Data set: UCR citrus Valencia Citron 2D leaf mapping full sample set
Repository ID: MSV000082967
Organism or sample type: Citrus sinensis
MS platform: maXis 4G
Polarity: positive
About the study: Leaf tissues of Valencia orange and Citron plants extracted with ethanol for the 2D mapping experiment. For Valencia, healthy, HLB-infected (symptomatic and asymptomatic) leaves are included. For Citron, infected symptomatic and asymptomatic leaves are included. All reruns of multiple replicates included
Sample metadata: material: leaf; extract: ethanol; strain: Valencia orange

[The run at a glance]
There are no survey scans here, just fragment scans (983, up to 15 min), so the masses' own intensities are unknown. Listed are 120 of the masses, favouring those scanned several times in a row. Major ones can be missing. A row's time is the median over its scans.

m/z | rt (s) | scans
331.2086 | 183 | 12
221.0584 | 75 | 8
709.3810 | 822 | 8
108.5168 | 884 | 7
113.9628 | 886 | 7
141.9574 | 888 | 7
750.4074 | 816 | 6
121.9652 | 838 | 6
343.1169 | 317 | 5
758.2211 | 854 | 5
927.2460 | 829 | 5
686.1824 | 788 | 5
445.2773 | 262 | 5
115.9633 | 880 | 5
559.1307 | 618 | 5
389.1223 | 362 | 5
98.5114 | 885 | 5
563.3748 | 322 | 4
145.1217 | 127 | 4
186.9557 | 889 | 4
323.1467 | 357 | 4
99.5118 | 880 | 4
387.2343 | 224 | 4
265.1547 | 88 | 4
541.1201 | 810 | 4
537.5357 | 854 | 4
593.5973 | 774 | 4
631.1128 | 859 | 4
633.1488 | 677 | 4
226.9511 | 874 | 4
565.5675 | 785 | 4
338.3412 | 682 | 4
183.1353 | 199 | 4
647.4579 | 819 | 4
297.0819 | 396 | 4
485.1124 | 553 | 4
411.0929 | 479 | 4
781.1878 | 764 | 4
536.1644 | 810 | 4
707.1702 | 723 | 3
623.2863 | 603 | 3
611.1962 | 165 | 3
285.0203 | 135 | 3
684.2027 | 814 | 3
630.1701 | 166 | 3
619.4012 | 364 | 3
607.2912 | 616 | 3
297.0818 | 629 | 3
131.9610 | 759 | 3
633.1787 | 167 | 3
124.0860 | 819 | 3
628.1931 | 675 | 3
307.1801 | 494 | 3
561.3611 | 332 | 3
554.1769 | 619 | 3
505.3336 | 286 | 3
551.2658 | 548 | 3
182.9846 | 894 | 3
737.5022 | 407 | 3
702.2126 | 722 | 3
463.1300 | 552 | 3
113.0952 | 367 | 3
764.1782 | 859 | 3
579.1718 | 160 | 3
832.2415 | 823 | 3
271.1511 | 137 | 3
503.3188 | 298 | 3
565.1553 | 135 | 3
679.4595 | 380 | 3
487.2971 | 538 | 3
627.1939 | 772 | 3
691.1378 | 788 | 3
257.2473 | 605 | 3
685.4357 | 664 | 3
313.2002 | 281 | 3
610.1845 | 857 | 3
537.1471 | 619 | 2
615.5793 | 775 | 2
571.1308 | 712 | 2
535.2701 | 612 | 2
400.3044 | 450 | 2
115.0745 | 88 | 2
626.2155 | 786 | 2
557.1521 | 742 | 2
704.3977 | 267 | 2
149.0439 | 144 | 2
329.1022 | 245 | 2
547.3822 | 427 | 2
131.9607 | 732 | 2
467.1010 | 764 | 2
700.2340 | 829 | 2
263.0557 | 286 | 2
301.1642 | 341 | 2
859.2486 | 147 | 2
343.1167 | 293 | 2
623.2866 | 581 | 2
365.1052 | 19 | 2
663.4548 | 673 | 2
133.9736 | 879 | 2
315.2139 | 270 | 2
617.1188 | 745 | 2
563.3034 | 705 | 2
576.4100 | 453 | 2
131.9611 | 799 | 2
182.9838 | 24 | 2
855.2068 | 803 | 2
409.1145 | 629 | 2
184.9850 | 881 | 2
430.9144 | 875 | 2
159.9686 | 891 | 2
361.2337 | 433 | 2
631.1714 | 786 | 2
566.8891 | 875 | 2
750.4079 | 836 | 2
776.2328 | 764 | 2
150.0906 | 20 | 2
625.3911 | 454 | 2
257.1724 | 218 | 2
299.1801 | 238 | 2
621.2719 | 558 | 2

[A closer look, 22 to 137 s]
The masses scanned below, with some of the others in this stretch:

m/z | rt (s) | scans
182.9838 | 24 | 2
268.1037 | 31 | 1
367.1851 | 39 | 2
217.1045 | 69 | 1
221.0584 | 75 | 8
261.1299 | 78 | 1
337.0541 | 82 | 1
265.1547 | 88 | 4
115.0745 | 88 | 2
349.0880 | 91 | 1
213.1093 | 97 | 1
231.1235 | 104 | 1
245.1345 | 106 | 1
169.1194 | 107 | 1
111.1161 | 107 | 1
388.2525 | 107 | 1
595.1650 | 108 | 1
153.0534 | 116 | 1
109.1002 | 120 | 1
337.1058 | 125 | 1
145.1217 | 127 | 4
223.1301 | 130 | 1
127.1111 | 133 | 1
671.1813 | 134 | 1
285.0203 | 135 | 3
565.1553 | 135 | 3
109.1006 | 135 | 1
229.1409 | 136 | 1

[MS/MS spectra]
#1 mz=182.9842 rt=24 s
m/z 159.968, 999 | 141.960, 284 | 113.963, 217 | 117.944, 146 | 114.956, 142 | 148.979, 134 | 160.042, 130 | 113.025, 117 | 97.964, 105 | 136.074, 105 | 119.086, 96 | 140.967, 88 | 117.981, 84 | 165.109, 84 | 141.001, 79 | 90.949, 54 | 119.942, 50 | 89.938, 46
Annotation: Likely inorganic or metal-containing ion. This scan alone may not settle the call.

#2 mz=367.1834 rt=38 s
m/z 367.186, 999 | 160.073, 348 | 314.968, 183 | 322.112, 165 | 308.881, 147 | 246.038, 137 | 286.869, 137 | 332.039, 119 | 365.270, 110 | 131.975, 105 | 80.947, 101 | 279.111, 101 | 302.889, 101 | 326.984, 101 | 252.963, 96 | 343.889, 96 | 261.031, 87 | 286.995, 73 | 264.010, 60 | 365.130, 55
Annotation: Ion formula C18H27N2O6+; adduct and structure open. This scan alone may not settle the call.

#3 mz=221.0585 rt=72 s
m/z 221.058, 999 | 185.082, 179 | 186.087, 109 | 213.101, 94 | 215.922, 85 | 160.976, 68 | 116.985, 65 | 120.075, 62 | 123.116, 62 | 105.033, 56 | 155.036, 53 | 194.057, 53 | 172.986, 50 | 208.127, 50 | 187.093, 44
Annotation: Ion formula C10H10ClN4+; adduct and structure open. This scan alone may not settle the call.

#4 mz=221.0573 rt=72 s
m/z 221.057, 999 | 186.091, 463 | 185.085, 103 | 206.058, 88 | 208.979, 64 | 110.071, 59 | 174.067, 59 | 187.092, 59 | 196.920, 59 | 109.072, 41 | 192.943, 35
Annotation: Likely formula C10H9ClN4 ([M+H]+, ion C10H10ClN4+). This scan alone may not settle the call.
Annotated peaks:
221.057: C10H10ClN4+ precursor
110.071: C5H8N3+

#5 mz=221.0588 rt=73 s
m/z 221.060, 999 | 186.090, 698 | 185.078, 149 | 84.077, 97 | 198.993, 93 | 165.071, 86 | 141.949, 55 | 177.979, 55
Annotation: Likely formula C10H9ClN4 ([M+H]+, ion C10H10ClN4+).

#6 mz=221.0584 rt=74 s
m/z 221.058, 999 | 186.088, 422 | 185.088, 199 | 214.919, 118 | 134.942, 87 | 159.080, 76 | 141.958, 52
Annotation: Best ion formula, uncertain: C10H10ClN4+. This scan alone may not settle the call.

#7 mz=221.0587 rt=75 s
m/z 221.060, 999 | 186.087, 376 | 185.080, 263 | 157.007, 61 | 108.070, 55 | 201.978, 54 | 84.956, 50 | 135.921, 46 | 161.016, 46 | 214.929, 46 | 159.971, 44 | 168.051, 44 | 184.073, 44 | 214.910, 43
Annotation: Ion formula C10H10ClN4+; adduct and structure open. This scan alone may not settle the call.

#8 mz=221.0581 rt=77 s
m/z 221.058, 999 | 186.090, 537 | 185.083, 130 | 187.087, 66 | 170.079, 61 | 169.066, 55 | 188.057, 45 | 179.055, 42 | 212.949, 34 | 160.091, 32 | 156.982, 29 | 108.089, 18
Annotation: Likely formula C10H9ClN4 ([M+H]+, ion C10H10ClN4+). This scan alone may not settle the call.
Annotated peaks:
221.058: C10H10ClN4+ precursor
185.083: C10H9N4+ (loss of HCl)

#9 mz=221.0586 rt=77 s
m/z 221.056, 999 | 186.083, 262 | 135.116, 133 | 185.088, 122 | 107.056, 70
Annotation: Best ion formula, uncertain: C10H10ClN4+. This scan alone may not settle the call.

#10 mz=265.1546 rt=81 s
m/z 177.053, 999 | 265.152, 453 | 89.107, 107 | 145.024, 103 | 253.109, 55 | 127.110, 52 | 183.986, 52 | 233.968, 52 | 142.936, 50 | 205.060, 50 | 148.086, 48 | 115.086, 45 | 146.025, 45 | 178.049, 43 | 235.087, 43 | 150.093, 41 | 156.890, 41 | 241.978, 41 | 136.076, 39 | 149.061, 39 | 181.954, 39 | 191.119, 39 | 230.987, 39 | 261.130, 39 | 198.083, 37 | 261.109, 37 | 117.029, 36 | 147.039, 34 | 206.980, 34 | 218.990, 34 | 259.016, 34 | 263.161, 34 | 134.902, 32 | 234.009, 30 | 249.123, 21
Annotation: [M+H]+ of C14H20N2O3; best candidate, uncertain: Feruloylputrescine, COc1cc(C=CC(=O)NCCCCN)ccc1O. Likely class: Cinnamic acids and derivatives.
Annotated peaks:
265.152: C14H21N2O3+ precursor
178.049: C9H8NO3+ (loss of C5H13N)
177.053: C10H9O3+ (loss of C4H12N2)
127.110: C8H15O+
115.086: C5H11N2O+
89.107: C4H13N2+
Ranked candidates for C14H20N2O3 [M+H]+:
Feruloylputrescine, COc1cc(C=CC(=O)NCCCCN)ccc1O, p=0.51
COc1ccc(C=CC(=O)NCCCCN)cc1O, p=0.08
not listed, p=0.41

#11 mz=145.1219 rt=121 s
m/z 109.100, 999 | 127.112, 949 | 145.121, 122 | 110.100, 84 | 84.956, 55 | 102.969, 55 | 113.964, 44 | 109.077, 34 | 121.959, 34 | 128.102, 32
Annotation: Likely formula C8H16O2 ([M+H]+, ion C8H17O2+).
Annotated peaks:
145.121: C8H17O2+ precursor
127.112: C8H15O+ (loss of H2O)
109.100: C8H13+ (loss of 2 H2O)
Ranked candidates for C8H16O2 [M+H]+:
Tetrahydro-2,5-dimethyl-2H-pyranmethanol, CC1CCC(C)(CO)OC1, p=0.13
not listed, p=0.87

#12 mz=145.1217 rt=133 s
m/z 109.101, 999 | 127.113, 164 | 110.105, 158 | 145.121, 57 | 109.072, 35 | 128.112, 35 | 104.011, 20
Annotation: Likely formula C8H16O2 ([M+H]+, ion C8H17O2+). This scan alone may not settle the call.
Annotated peaks:
145.121: C8H17O2+ precursor
109.101: C8H13+ (loss of 2 H2O)

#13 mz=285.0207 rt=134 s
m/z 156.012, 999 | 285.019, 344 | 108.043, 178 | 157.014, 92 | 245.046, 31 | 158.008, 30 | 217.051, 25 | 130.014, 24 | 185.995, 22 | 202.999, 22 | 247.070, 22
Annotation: [M+H]+ of C10H9ClN4O2S, probably Sulfachloropyridazine, Nc1ccc(S(=O)(=O)Nc2ccc(Cl)nn2)cc1. Likely class: Benzene and substituted derivatives.
Annotated peaks:
285.019: C10H10ClN4O2S+ precursor
156.012: C6H6NO2S+ (piece *S(=O)(=O)c1ccc(N)cc1)
Ranked candidates for C10H9ClN4O2S [M+H]+:
Sulfachloropyridazine, Nc1ccc(S(=O)(=O)Nc2ccc(Cl)nn2)cc1, p=0.88
Sulfaclozine, Nc1ccc(S(=O)(=O)Nc2cncc(Cl)n2)cc1, p=0.04
not listed, p=0.08

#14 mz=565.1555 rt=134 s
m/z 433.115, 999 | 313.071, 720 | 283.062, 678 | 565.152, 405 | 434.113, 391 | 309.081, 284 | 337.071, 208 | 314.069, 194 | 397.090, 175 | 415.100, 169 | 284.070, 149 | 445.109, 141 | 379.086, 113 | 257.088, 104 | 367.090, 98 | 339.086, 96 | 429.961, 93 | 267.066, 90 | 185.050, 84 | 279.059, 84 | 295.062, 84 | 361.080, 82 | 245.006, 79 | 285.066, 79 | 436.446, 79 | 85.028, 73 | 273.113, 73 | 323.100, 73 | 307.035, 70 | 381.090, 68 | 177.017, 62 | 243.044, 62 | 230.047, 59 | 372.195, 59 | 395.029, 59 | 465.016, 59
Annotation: Likely formula C26H28O14 ([M+H]+, ion C26H29O14+).
Annotated peaks:
565.152: C26H29O14+ precursor
445.109: C22H21O10+
433.115: C21H21O10+
415.100: C21H19O9+
397.090: C21H17O8+
379.086: C14H19O12+
339.086: C19H15O6+
337.071: C19H13O6+
313.071: C17H13O6+
309.081: C11H17O10+
295.062: C17H11O5+
273.113: C16H17O4+
267.066: C16H11O4+
257.088: C8H17O9+
177.017: C9H5O4+
85.028: C4H5O2+
Ranked candidates for C26H28O14 [M+H]+:
Isovitexin 2''-O-arabinoside, O=c1cc(-c2ccc(O)cc2)oc2cc(O)c(C3OC(CO)C(O)C(O)C3OC3OCC(O)C(O)C3O)c(O)c12, p=0.10
O=c1cc(-c2ccc(O)cc2)oc2c(C3OC(CO)C(O)C(O)C3OC3OCC(O)C(O)C3O)c(O)cc(O)c12, p=0.06
O=c1cc(-c2ccc(O)cc2)oc2c(C3OC(CO)C(O)C(O)C3OC3OC(CO)C(O)C3O)c(O)cc(O)c12, p=0.04
not listed, p=0.80

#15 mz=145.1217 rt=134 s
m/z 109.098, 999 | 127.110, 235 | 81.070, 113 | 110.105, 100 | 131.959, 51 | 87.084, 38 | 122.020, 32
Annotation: Ion formula C8H17O2+; adduct and structure open. This scan alone may not settle the call.

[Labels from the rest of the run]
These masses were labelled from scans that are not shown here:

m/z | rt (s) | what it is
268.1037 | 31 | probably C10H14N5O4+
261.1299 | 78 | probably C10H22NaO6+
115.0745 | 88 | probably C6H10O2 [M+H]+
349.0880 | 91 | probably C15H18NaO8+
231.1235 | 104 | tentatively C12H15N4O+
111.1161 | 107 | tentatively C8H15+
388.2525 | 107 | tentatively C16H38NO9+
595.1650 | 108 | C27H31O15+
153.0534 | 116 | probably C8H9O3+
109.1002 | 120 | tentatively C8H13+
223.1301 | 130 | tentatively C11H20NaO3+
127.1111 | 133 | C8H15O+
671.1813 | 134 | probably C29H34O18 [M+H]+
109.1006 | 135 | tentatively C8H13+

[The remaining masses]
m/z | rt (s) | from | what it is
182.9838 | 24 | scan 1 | probably an inorganic or metal-containing ion
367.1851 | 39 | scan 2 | probably C18H27N2O6+
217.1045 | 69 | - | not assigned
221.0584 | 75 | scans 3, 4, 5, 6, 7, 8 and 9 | probably C10H9ClN4 [M+H]+
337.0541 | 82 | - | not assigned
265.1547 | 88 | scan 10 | tentatively Feruloylputrescine, C14H20N2O3 [M+H]+
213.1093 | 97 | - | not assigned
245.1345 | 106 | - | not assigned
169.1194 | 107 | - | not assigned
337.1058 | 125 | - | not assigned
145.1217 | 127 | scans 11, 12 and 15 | probably C8H16O2 [M+H]+
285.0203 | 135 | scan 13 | likely Sulfachloropyridazine, C10H9ClN4O2S [M+H]+, often an added standard
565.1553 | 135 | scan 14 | probably C26H28O14 [M+H]+
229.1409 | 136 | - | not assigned